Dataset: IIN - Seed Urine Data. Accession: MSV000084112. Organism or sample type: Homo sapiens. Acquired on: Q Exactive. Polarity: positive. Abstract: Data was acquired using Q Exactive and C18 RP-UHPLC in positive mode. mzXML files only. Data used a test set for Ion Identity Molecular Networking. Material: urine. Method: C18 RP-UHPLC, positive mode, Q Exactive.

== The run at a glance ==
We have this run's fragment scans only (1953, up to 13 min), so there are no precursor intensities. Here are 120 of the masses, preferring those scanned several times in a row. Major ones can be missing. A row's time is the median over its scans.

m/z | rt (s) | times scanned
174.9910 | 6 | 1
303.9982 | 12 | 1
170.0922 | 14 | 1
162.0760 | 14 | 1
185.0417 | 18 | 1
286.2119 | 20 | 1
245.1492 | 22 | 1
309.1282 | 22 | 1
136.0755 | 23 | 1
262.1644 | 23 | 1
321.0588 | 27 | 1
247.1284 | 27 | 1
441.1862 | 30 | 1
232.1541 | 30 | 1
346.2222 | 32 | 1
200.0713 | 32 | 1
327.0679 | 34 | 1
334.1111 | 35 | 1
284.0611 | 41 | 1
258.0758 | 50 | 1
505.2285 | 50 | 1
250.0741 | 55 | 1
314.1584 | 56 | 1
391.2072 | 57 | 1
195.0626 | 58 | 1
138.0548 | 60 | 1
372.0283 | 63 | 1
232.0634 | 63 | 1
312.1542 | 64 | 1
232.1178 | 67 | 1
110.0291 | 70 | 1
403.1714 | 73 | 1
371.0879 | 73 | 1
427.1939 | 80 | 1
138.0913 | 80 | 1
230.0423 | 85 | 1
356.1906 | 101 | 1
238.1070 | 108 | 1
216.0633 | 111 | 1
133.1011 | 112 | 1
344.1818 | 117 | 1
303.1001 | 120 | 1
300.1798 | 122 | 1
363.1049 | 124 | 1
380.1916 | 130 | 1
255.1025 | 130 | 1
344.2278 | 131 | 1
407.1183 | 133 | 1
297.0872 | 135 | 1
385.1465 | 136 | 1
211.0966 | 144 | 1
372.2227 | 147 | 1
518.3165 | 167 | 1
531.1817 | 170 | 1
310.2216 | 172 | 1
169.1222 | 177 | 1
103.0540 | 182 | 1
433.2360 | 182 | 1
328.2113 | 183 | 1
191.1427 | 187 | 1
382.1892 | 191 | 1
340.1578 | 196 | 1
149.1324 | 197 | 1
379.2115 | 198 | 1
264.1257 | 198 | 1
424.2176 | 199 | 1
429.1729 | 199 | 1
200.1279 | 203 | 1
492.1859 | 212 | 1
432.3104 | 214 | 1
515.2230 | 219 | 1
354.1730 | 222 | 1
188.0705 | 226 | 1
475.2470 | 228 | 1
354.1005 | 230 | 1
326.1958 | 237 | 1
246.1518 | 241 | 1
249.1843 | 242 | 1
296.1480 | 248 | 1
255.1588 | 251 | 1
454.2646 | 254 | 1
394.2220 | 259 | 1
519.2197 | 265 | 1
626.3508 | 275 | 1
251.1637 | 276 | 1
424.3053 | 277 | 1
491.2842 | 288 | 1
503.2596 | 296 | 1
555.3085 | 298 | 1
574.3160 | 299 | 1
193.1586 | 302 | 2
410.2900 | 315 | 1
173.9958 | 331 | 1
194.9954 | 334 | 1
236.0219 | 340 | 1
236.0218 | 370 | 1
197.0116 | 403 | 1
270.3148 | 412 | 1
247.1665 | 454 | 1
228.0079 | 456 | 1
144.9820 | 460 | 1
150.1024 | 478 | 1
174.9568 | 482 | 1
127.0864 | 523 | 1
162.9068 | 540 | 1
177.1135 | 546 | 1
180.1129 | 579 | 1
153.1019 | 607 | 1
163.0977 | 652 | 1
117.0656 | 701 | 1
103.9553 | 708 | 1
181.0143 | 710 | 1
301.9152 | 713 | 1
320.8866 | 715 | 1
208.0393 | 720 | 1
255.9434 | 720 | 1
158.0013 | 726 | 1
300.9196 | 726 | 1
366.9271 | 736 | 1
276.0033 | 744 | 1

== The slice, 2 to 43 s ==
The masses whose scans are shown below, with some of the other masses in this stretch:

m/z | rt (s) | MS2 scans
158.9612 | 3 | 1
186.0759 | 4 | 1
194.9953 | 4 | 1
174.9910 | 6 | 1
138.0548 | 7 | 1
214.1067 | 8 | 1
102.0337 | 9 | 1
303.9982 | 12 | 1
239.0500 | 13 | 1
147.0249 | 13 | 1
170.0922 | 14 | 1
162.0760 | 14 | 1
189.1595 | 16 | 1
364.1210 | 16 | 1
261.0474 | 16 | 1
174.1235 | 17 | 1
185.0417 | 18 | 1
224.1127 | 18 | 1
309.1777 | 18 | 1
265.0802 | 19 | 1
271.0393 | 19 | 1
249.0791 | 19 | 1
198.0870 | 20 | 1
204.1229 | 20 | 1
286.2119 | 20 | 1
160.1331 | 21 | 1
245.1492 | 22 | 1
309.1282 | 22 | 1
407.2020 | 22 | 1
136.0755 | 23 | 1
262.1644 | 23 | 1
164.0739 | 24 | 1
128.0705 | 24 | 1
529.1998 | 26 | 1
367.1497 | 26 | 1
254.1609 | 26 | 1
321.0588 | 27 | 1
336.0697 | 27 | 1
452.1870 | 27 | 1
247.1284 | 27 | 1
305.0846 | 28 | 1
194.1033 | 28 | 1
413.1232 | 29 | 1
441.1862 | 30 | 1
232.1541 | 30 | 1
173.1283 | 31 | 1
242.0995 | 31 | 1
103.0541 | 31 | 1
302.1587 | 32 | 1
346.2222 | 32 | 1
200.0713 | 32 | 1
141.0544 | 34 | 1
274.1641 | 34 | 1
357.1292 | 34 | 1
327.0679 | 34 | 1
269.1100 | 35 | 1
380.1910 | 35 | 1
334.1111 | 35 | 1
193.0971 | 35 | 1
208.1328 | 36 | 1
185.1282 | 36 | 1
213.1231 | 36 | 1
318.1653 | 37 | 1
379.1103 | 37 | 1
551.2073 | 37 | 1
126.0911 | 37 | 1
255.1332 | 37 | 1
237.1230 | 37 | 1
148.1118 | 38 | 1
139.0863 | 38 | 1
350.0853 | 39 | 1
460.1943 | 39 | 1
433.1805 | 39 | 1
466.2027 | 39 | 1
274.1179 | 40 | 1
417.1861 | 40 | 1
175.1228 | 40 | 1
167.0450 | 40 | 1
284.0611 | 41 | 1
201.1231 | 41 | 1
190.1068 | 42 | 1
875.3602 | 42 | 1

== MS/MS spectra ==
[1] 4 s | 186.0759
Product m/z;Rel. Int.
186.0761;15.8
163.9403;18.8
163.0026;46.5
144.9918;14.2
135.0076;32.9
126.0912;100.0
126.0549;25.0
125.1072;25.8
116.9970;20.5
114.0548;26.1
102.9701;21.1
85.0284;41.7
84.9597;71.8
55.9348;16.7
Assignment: Composition C8H12NO4+; not identified further. Another ion of the same compound would help confirm this. Much of the strong signal is not assigned to this ion.

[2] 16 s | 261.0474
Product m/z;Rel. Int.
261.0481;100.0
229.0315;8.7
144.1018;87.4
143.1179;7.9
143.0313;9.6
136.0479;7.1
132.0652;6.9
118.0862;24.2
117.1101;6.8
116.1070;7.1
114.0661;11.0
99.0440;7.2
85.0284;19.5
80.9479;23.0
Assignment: Fragments with one fitting formula: 99.0440 C5H7O2+, 85.0284 C4H5O2+.

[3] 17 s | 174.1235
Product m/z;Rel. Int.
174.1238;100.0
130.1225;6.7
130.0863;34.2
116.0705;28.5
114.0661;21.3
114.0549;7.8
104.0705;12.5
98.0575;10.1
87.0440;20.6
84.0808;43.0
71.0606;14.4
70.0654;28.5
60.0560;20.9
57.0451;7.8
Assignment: C7H16N3O2+; most likely C7H15N3O2 as [M+H]+. No structure assigned. Likely class: Carboxylic acids and derivatives.
Structure candidates for C7H15N3O2 [M+H]+, most likely first:
NIO, CC(=N)NCCCC(N)C(=O)O: 12%
other: 88%
Fragment ions:
m/z 174.1238 C7H16N3O2+ precursor
m/z 130.0863 C6H12NO2+ (CH4N2 lost)
m/z 116.0705 C5H10NO2+ (C2H6N2 lost)
m/z 114.0661 C4H8N3O+ (C3H8O lost)
m/z 114.0549 C5H8NO2+ (C2H8N2 lost)
m/z 104.0705 C4H10NO2+ (C3H6N2 lost)
m/z 87.0440 C4H7O2+ (C3H9N3 lost)
m/z 84.0808 C5H10N+ (C2H6N2O2 lost)
m/z 71.0606 C3H7N2+ (C4H9NO2 lost)
m/z 70.0654 C4H8N+ (C3H8N2O2 lost)
m/z 57.0451 C2H5N2+ (C5H11NO2 lost)

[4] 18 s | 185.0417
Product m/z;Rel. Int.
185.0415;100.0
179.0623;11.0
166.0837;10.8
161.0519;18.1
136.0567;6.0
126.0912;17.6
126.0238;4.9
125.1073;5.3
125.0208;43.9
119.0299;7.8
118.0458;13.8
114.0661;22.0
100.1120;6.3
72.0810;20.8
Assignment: Ion formula probably C6H10NaO5+. A better scan would help confirm this.

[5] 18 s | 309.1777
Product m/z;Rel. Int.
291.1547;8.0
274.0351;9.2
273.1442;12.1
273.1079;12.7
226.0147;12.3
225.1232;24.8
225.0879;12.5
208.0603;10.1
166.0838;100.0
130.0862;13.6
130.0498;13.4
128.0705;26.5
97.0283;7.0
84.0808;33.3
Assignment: Fragments with one fitting formula: 130.0862 C6H12NO2+, 130.0498 C5H8NO3+, 128.0705 C6H10NO2+, 97.0283 C5H5O2+, 84.0808 C5H10N+.

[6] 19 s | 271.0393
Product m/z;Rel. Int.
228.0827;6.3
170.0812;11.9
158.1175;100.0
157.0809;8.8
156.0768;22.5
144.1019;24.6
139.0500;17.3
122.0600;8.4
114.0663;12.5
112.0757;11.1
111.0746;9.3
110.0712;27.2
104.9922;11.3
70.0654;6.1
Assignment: Fragments with one fitting formula: 139.0500 C6H7N2O2+, 122.0600 C7H8NO+, 112.0757 C6H10NO+, 70.0654 C4H8N+.

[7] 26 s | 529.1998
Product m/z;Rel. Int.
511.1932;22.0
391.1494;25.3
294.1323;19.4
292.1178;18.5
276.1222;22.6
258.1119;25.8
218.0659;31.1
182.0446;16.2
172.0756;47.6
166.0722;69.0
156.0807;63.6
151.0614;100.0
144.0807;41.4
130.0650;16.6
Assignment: Fragments with one fitting formula: 166.0722 C6H8N5O+, 156.0807 C11H10N+, 151.0614 C6H7N4O+, 144.0807 C10H10N+, 130.0650 C9H8N+. Formula candidates: C19H29N8O10+ 0.10.

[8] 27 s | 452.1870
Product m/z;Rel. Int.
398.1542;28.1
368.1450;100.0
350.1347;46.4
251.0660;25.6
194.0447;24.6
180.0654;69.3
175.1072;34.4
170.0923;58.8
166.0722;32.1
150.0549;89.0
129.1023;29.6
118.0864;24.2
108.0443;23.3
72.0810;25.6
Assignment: Mass differences fit 3 H2O to 398.1542. Fragments with one fitting formula: 170.0923 C7H12N3O2+, 166.0722 C6H8N5O+, 129.1023 C6H13N2O+, 118.0864 C5H12NO2+, 108.0443 C6H6NO+, 72.0810 C4H10N+.

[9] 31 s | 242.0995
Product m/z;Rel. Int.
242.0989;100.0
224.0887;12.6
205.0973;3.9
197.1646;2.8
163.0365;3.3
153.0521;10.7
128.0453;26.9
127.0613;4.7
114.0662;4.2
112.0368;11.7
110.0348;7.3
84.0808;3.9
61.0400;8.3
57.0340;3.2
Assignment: Likely pantothenic acid, CC(C)(CO)C(O)C(=O)NCCC(=O)O or a close isomer (C9H17NO5, [M+Na]+).
Structure candidates for C9H17NO5 [M+Na]+, most likely first:
pantothenic acid, CC(C)(CO)C(O)C(=O)NCCC(=O)O: 41%
other: 59%
Fragment ions:
m/z 242.0989 C9H17NNaO5+ precursor
m/z 224.0887 C9H15NNaO4+ (H2O lost)
m/z 153.0521 C6H10NaO3+ (C3H7NO2 lost)
m/z 112.0368 C3H7NNaO2+ (C6H10O3 lost)
m/z 84.0808 C5H10N+ (C4H7NaO5 lost)
m/z 57.0340 C3H5O+ (C6H12NNaO4 lost)

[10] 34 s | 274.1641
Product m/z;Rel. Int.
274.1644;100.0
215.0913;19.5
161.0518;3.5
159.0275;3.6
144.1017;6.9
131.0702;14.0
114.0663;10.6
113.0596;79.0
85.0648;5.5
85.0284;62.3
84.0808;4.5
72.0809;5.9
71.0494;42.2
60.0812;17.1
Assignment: Lipid: CAR 6:1;O (C13H23NO5, [M+H]+).
Fragment ions:
m/z 274.1644 C13H24NO5+ precursor
m/z 215.0913 C10H15O5+ (C3H9N lost)
m/z 144.1017 C7H14NO2+ (C6H10O3 lost)
m/z 131.0702 C6H11O3+ (C7H13NO2 lost)
m/z 113.0596 C6H9O2+ (C7H15NO3 lost)
m/z 85.0648 C5H9O+ (C8H15NO4 lost)
m/z 85.0284 C4H5O2+ (C9H19NO3 lost)
m/z 84.0808 C5H10N+ (C8H14O5 lost)
m/z 72.0809 C4H10N+
m/z 71.0494 C4H7O+
m/z 60.0812 C3H10N+

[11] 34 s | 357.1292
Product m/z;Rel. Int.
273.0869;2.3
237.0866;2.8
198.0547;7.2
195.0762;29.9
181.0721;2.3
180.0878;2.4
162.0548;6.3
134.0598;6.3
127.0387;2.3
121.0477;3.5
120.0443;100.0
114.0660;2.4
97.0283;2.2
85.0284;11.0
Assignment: C15H21N2O8+; most likely C15H20N2O8 as [M+H]+. No structure assigned. Likely class: Carboxylic acids and derivatives.
Structure candidates for C15H20N2O8 [M+H]+, most likely first:
O=C(O)CNC(=O)c1ccccc1NC1OC(CO)C(O)C(O)C1O (in silico): 13%
O=C(O)CNC(=O)c1ccc(NC2OC(CO)C(O)C(O)C2O)cc1 (in silico): 3%
other: 84%
Fragment ions:
m/z 198.0547 C12H8NO2+
m/z 195.0762 C9H11N2O3+ (C6H10O5 lost)
m/z 162.0548 C9H8NO2+ (C6H13NO6 lost)
m/z 134.0598 C8H8NO+
m/z 120.0443 C7H6NO+
m/z 85.0284 C4H5O2+

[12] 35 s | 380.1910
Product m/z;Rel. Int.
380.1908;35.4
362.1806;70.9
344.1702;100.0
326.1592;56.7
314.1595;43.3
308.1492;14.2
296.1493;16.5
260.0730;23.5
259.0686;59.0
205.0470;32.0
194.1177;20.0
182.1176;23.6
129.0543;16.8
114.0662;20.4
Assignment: C16H30NO9+; most likely C16H29NO9 as [M+H]+. No structure assigned.
Fragment ions:
m/z 380.1908 C16H30NO9+ precursor
m/z 362.1806 C16H28NO8+ (H2O lost)
m/z 344.1702 C16H26NO7+ (2 H2O lost)
m/z 326.1592 C16H24NO6+ (3 H2O lost)
m/z 314.1595 C15H24NO6+
m/z 308.1492 C16H22NO5+
m/z 296.1493 C15H22NO5+
m/z 194.1177 C11H16NO2+
m/z 182.1176 C10H16NO2+ (C6H14O7 lost)
m/z 129.0543 C6H9O3+

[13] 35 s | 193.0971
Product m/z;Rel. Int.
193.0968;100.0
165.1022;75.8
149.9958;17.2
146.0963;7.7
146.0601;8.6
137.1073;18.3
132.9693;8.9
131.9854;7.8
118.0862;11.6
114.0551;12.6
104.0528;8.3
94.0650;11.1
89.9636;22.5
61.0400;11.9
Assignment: Ion formula probably C10H13N2O2+.
Fragment ions:
m/z 193.0968 C10H13N2O2+ precursor
m/z 165.1022 C9H13N2O+ (CO lost)
m/z 146.0601 C9H8NO+ (CH5NO lost)
m/z 137.1073 C8H13N2+ (C2O2 lost)
m/z 114.0551 C5H8NO2+ (C5H5N lost)
m/z 94.0650 C6H8N+ (C4H5NO2 lost)

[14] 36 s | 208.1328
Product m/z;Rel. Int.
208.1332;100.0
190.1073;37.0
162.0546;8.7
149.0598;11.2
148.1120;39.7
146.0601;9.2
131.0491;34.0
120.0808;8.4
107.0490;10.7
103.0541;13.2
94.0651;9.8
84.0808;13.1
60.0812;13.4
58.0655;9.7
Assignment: Composition C12H18NO2+; not identified further.
Fragment ions:
m/z 208.1332 C12H18NO2+ precursor
m/z 149.0598 C9H9O2+ (C3H9N lost)
m/z 148.1120 C10H14N+ (C2H4O2 lost)
m/z 146.0601 C9H8NO+
m/z 131.0491 C9H7O+
m/z 120.0808 C8H10N+ (C4H8O2 lost)
m/z 107.0490 C7H7O+ (C5H11NO lost)
m/z 103.0541 C8H7+ (C4H11NO2 lost)
m/z 94.0651 C6H8N+ (C6H10O2 lost)
m/z 84.0808 C5H10N+ (C7H8O2 lost)
m/z 60.0812 C3H10N+ (C9H8O2 lost)
m/z 58.0655 C3H8N+ (C9H10O2 lost)

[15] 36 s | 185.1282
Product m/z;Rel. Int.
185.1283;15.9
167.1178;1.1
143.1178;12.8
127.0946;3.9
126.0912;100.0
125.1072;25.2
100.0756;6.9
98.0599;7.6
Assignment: Composition C9H17N2O2+; not identified further.
Fragment ions:
m/z 185.1283 C9H17N2O2+ precursor
m/z 143.1178 C7H15N2O+ (C2H2O lost)
m/z 126.0912 C7H12NO+ (C2H5NO lost)
m/z 125.1072 C7H13N2+ (C2H4O2 lost)
m/z 100.0756 C5H10NO+ (C4H7NO lost)
m/z 98.0599 C5H8NO+ (C4H9NO lost)

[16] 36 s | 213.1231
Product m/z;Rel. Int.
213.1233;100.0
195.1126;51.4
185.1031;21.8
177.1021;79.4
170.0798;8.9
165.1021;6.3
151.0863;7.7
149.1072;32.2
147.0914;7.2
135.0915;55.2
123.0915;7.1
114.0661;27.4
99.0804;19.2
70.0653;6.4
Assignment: C10H17N2O3+; most likely C10H16N2O3 as [M+H]+. No structure assigned. Likely class: Diazines.
Fragment ions:
m/z 213.1233 C10H17N2O3+ precursor
m/z 195.1126 C10H15N2O2+ (H2O lost)
m/z 177.1021 C10H13N2O+ (2 H2O lost)
m/z 165.1021 C9H13N2O+ (CH4O2 lost)
m/z 151.0863 C8H11N2O+ (C2H6O2 lost)
m/z 149.1072 C9H13N2+ (CH2O2 + H2O lost)
m/z 147.0914 C9H11N2+
m/z 135.0915 C8H11N2+ (C2H6O3 lost)
m/z 123.0915 C7H11N2+ (C3H6O3 lost)
m/z 99.0804 C6H11O+ (C4H6N2O2 lost)
m/z 70.0653 C4H8N+ (C6H9NO3 lost)

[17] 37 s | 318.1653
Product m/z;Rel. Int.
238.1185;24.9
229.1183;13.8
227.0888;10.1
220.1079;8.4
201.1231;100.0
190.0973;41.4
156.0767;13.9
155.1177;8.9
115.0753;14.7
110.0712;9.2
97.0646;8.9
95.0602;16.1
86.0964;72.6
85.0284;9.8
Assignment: C13H24N3O6+; most likely C13H23N3O6 as [M+H]+. No structure assigned.
Fragment ions:
m/z 238.1185 C11H16N3O3+
m/z 229.1183 C10H17N2O4+ (C3H7NO2 lost)
m/z 220.1079 C11H14N3O2+
m/z 201.1231 C9H17N2O3+ (C4H7NO3 lost)
m/z 190.0973 C10H12N3O+
m/z 156.0767 C6H10N3O2+ (C7H14O4 lost)
m/z 155.1177 C8H15N2O+ (C5H9NO5 lost)
m/z 115.0753 C6H11O2+
m/z 110.0712 C5H8N3+
m/z 97.0646 C6H9O+
m/z 95.0602 C5H7N2+
m/z 86.0964 C5H12N+
m/z 85.0284 C4H5O2+

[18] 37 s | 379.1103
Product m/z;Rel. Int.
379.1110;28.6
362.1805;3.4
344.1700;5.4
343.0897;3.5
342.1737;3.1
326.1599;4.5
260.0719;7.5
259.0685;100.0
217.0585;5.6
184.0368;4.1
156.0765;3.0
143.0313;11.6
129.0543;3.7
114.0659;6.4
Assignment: Appears at about the same time as scan 11, and the two masses fit one molecule, C15H20N2O8, as [M+H]+ there and [M+Na]+ here. So this ion is probably C15H20N2NaO8+.
Fragment ions:
m/z 379.1110 C15H20N2NaO8+ precursor
m/z 259.0685 C11H12N2NaO4+ (C4H8O4 lost)
m/z 217.0585 C9H10N2NaO3+ (C6H10O5 lost)
m/z 184.0368 C9H7NNaO2+ (C6H13NO6 lost)
m/z 143.0313 C4H8NaO4+

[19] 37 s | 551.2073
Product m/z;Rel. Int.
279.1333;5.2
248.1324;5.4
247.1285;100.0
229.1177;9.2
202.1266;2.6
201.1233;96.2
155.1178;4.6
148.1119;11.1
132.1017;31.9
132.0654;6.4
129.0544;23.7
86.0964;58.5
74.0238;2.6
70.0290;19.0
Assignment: Fragments with one fitting formula: 148.1119 C10H14N+, 132.1017 C6H14NO2+, 132.0654 C5H10NO3+, 129.0544 C6H9O3+, 86.0964 C5H12N+, 70.0290 C3H4NO+.

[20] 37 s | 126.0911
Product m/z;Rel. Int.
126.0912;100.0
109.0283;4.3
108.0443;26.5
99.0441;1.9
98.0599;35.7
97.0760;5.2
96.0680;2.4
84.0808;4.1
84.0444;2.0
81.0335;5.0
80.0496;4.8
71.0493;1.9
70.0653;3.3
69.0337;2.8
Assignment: Composition C7H12NO+; not identified further. Possibly formed in the source.
Fragment ions:
m/z 126.0912 C7H12NO+ precursor
m/z 98.0599 C5H8NO+ (C2H4 lost)
m/z 84.0808 C5H10N+ (C2H2O lost)
m/z 84.0444 C4H6NO+ (C3H6 lost)
m/z 81.0335 C5H5O+ (C2H7N lost)
m/z 80.0496 C5H6N+ (C2H6O lost)
m/z 71.0493 C4H7O+ (C3H5N lost)
m/z 70.0653 C4H8N+ (C3H4O lost)
m/z 69.0337 C4H5O+ (C3H7N lost)

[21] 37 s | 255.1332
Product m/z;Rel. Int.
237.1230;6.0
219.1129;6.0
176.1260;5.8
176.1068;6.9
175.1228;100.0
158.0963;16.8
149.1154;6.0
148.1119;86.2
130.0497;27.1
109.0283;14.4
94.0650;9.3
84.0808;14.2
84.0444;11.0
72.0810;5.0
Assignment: C12H19N2O4+; most likely C12H18N2O4 as [M+H]+. No structure assigned. Likely class: Carboxylic acids and derivatives.
Structure candidates for C12H18N2O4 [M+H]+, most likely first:
pyrraline, NC(CCCCn1c(C=O)ccc1CO)C(=O)O: 21%
CCC=CC=CC(=O)NC(CCC(N)=O)C(=O)O (in silico): 3%
other: 76%
Fragment ions:
m/z 237.1230 C12H17N2O3+ (H2O lost)
m/z 219.1129 C12H15N2O2+ (2 H2O lost)
m/z 176.1068 C11H14NO+ (CH5NO3 lost)
m/z 175.1228 C11H15N2+ (CH4O4 lost)
m/z 158.0963 C11H12N+
m/z 148.1119 C10H14N+ (C2H5NO4 lost)
m/z 130.0497 C5H8NO3+ (C7H11NO lost)
m/z 109.0283 C6H5O2+ (C6H14N2O2 lost)
m/z 94.0650 C6H8N+ (C6H11NO4 lost)
m/z 84.0808 C5H10N+ (C7H9NO4 lost)
m/z 84.0444 C4H6NO+ (C8H13NO3 lost)
m/z 72.0810 C4H10N+ (C8H9NO4 lost)

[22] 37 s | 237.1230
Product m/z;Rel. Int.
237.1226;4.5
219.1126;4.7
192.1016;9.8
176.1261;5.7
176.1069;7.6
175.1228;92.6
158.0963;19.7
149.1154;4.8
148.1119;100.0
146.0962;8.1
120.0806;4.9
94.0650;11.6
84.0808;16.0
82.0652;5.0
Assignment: Elutes with scan 21, and together they fit one molecule, C12H18N2O4, as [M+H]+ there and [M+H-H2O]+ here. That would make the ion C12H17N2O3+.
Structure candidates for C12H18N2O4 [M+H-H2O]+, most likely first:
pyrraline, NC(CCCCn1c(C=O)ccc1CO)C(=O)O: 25%
other: 75%
Fragment ions:
m/z 237.1226 C12H17N2O3+ precursor
m/z 219.1126 C12H15N2O2+ (H2O lost)
m/z 192.1016 C11H14NO2+ (CH3NO lost)
m/z 176.1069 C11H14NO+ (CH3NO2 lost)
m/z 175.1228 C11H15N2+ (CH2O3 lost)
m/z 158.0963 C11H12N+ (CH5NO3 lost)
m/z 148.1119 C10H14N+ (C2H3NO3 lost)
m/z 146.0962 C10H12N+ (C2H5NO3 lost)
m/z 120.0806 C8H10N+ (C4H7NO3 lost)
m/z 94.0650 C6H8N+ (C6H9NO3 lost)
m/z 84.0808 C5H10N+ (C7H7NO3 lost)
m/z 82.0652 C5H8N+ (C7H9NO3 lost)

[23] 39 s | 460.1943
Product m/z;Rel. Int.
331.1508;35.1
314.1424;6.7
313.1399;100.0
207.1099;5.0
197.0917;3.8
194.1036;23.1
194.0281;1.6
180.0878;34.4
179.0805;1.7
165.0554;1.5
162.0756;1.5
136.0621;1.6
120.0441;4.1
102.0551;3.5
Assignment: [M+H]+ of C20H25N7O6: 5-methyltetrahydrofolic acid, CN1c2c(nc(N)[nH]c2=O)NCC1CNc1ccc(C(=O)NC(CCC(=O)O)C(=O)O)cc1. Likely class: Pteridines and derivatives.
Structure candidates for C20H25N7O6 [M+H]+, most likely first:
5-methyltetrahydrofolic acid, CN1c2c(nc(N)[nH]c2=O)NCC1CNc1ccc(C(=O)NC(CCC(=O)O)C(=O)O)cc1: 93%
other: 7%
Fragment ions:
m/z 331.1508 C15H19N6O3+ (C5H7NO3 lost)
m/z 194.1036 C8H12N5O+ (piece *CC1CNc2nc(N)[nH]c(=O)c2N1C)
m/z 180.0878 C7H10N5O+ (piece *C1CNc2nc(N)[nH]c(=O)c2N1C)
m/z 120.0441 C7H6NO+

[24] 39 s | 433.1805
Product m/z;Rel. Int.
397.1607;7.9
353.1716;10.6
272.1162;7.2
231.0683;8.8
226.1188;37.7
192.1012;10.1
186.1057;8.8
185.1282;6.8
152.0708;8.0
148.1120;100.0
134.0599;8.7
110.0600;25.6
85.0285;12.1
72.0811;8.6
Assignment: Fragments with one fitting formula: 152.0708 C8H10NO2+, 148.1120 C10H14N+, 110.0600 C6H8NO+, 85.0285 C4H5O2+, 72.0811 C4H10N+.

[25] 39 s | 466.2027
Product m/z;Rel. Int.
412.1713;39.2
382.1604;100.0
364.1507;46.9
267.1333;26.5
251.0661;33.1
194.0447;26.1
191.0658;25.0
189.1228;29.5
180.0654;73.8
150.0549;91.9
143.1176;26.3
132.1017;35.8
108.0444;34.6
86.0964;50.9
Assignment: C18H32N3O11+; most likely C18H31N3O11 as [M+H]+. No structure assigned.
Fragment ions:
m/z 412.1713 C18H26N3O8+ (3 H2O lost)
m/z 382.1604 C17H24N3O7+
m/z 364.1507 C17H22N3O6+
m/z 267.1333 C13H19N2O4+ (C5H13NO7 lost)
m/z 251.0661 C11H11N2O5+
m/z 194.0447 C9H8NO4+
m/z 191.0658 C6H11N2O5+
m/z 189.1228 C8H17N2O3+
m/z 180.0654 C9H10NO3+
m/z 150.0549 C8H8NO2+
m/z 143.1176 C7H15N2O+
m/z 132.1017 C6H14NO2+
m/z 108.0444 C6H6NO+
m/z 86.0964 C5H12N+

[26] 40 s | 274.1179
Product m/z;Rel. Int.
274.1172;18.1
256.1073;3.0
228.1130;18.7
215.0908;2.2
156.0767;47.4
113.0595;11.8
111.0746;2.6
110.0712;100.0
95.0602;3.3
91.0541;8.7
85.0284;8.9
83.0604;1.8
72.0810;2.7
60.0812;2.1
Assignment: [M+H]+ of C14H15N3O3; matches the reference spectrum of O=C(Cc1ccccc1)NC(Cc1cnc[nH]1)C(=O)O.
Fragment ions:
m/z 274.1172 C14H16N3O3+ precursor
m/z 256.1073 C14H14N3O2+ (H2O lost)
m/z 228.1130 C13H14N3O+ (CH2O2 lost)
m/z 156.0767 C6H10N3O2+ (piece *NC(Cc1cnc[nH]1)C(=O)O)
m/z 110.0712 C5H8N3+ histidine immonium
m/z 95.0602 C5H7N2+ (C9H9NO3 lost)
m/z 91.0541 C7H7+ benzyl/tropylium
m/z 83.0604 C4H7N2+ (piece *Cc1cnc[nH]1)

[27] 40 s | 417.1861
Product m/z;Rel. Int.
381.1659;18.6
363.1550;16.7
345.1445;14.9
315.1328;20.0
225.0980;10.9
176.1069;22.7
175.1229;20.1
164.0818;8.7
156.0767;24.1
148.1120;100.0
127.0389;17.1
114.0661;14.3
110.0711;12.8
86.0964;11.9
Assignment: Mass differences fit 2 H2O to 381.1659, 3 H2O to 363.1550. Fragments with one fitting formula: 156.0767 C6H10N3O2+, 148.1120 C10H14N+, 127.0389 C6H7O3+, 114.0661 C4H8N3O+, 110.0711 C5H8N3+, 86.0964 C5H12N+. Formula candidates: C19H25N6O5+ 0.15.

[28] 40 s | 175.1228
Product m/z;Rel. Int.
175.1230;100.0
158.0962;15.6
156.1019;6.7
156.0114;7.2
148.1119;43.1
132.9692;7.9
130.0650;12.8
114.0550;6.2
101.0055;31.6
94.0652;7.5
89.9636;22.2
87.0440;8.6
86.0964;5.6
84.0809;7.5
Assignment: Composition C11H15N2+; not identified further. A better scan would help confirm this.

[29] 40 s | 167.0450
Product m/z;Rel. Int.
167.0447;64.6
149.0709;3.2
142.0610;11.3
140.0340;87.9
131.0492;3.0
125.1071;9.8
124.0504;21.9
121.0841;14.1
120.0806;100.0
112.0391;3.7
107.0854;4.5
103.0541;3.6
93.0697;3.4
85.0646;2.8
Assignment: Ion formula probably C7H7N2O3+.

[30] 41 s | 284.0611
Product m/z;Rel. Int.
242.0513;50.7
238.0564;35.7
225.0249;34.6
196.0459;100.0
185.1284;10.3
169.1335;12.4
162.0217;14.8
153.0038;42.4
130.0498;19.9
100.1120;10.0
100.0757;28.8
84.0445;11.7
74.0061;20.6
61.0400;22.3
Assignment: C9H18NO5S2+; most likely C9H17NO5S2 as [M+H]+. No structure assigned.
Structure candidates for C9H17NO5S2 [M+H]+, most likely first:
CC(=O)NC(CSCCCS(C)(=O)=O)C(=O)O (in silico): 13%
2-acetamido-3-(2-ethylsulfonylethylsulfanyl)propanoic acid, CCS(=O)(=O)CCSCC(NC(C)=O)C(=O)O: 6%
other: 81%
Fragment ions:
m/z 242.0513 C7H16NO4S2+ (C2H2O lost)
m/z 238.0564 C8H16NO3S2+ (CH2O2 lost)
m/z 225.0249 C7H13O4S2+ (C2H5NO lost)
m/z 196.0459 C6H14NO2S2+ (C3H4O3 lost)
m/z 162.0217 C5H8NO3S+ (C4H10O2S lost)
m/z 153.0038 C4H9O2S2+ (C5H9NO3 lost)
m/z 130.0498 C5H8NO3+ (C4H10O2S2 lost)
m/z 100.1120 C6H14N+ (C3H4O5S2 lost)
m/z 100.0757 C5H10NO+ (C4H8O4S2 lost)
m/z 84.0445 C4H6NO+
m/z 74.0061 C2H4NS+

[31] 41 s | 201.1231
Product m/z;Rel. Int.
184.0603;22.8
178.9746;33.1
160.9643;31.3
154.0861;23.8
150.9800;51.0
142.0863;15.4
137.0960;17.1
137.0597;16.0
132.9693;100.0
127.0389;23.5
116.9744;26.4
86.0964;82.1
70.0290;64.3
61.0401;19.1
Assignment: Ion formula probably C9H17N2O3+.
Fragment ions:
m/z 154.0861 C8H12NO2+ (CH5NO lost)
m/z 142.0863 C7H12NO2+ (C2H5NO lost)
m/z 137.0597 C8H9O2+
m/z 127.0389 C6H7O3+ (C3H10N2 lost)
m/z 86.0964 C5H12N+ (C4H5NO3 lost)
m/z 70.0290 C3H4NO+ (C6H13NO2 lost)

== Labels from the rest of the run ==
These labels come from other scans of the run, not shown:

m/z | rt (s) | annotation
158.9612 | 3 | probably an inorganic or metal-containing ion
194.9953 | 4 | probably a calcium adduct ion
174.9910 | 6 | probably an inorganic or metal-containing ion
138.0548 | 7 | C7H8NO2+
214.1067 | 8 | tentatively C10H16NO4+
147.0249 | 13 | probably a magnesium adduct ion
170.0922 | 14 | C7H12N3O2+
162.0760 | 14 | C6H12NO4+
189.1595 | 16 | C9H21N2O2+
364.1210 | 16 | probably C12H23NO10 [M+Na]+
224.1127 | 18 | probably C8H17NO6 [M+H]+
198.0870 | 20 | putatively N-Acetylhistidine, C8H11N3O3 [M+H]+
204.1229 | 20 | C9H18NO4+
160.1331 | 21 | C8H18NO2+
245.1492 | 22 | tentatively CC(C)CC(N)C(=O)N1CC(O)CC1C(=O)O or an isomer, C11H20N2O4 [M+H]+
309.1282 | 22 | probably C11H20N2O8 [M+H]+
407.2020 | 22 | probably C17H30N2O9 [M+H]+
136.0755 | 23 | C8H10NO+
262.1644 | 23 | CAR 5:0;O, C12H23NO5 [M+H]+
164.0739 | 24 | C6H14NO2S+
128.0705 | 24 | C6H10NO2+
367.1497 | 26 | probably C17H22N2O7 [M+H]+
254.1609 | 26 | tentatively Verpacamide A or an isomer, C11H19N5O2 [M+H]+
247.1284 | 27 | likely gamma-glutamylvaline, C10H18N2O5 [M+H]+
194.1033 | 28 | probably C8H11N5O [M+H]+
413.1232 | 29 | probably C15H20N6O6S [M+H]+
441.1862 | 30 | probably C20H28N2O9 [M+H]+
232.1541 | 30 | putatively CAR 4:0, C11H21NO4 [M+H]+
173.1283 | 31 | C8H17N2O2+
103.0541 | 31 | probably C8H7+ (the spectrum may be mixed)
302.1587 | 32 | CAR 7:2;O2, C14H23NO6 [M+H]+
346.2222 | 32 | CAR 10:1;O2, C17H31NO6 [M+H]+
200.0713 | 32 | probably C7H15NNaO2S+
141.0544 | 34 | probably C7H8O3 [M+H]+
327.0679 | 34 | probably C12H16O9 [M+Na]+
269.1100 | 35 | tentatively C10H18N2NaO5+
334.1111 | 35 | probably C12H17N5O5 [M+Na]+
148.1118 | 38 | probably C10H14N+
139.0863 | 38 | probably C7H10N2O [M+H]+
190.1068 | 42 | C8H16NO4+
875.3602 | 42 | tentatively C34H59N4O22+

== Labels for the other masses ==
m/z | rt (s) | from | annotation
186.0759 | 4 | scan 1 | probably C8H12NO4+ (the spectrum may be mixed)
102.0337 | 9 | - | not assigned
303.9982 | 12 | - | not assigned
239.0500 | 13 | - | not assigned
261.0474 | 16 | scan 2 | not assigned
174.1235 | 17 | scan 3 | probably C7H15N3O2 [M+H]+
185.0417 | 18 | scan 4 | tentatively C6H10NaO5+
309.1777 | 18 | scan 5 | not assigned
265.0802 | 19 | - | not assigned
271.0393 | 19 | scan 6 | not assigned
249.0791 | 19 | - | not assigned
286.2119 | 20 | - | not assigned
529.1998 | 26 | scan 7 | not assigned
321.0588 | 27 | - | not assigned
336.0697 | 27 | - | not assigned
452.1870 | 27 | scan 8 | not assigned
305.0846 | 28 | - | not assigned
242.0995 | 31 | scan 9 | likely pantothenic acid or an isomer, C9H17NO5 [M+Na]+
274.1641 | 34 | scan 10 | CAR 6:1;O, C13H23NO5 [M+H]+
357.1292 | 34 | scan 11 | probably C15H20N2O8 [M+H]+
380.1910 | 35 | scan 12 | probably C16H29NO9 [M+H]+
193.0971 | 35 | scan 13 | tentatively C10H13N2O2+
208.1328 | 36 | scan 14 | C12H18NO2+
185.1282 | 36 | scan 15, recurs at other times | C9H17N2O2+ (perhaps background, or a peak's tail)
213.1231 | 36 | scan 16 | probably C10H16N2O3 [M+H]+
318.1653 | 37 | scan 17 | probably C13H23N3O6 [M+H]+
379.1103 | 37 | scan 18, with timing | probably [M+Na]+ of the molecule that gives 357.1292 (C15H20N2O8)
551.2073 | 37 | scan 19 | not assigned
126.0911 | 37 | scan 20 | C7H12NO+
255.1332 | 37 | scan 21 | probably C12H18N2O4 [M+H]+
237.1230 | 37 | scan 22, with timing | probably [M+H-H2O]+ of the molecule that gives 255.1332 (C12H18N2O4)
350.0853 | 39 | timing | probably [M+K]+ of the molecule that gives 334.1111 (C12H17N5O5)
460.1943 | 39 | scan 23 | 5-methyltetrahydrofolic acid, C20H25N7O6 [M+H]+
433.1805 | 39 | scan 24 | not assigned
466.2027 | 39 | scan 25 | probably C18H31N3O11 [M+H]+
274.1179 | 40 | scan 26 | putatively O=C(Cc1ccccc1)NC(Cc1cnc[nH]1)C(=O)O, C14H15N3O3 [M+H]+
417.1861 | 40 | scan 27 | not assigned
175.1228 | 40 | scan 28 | probably C11H15N2+
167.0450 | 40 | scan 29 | tentatively C7H7N2O3+
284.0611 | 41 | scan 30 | probably C9H17NO5S2 [M+H]+
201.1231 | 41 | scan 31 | tentatively C9H17N2O3+

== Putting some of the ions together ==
- At 34 s, 2 masses probably come from one molecule, C15H20N2O8: 357.1292 [M+H]+ and 379.1103 [M+Na]+.
- At 35 s, 2 masses probably come from one molecule, C12H17N5O5: 334.1111 [M+Na]+ and 350.0853 [M+K]+.
- At 37 s, 2 masses probably come from one molecule, C12H18N2O4: 255.1332 [M+H]+ and 237.1230 [M+H-H2O]+.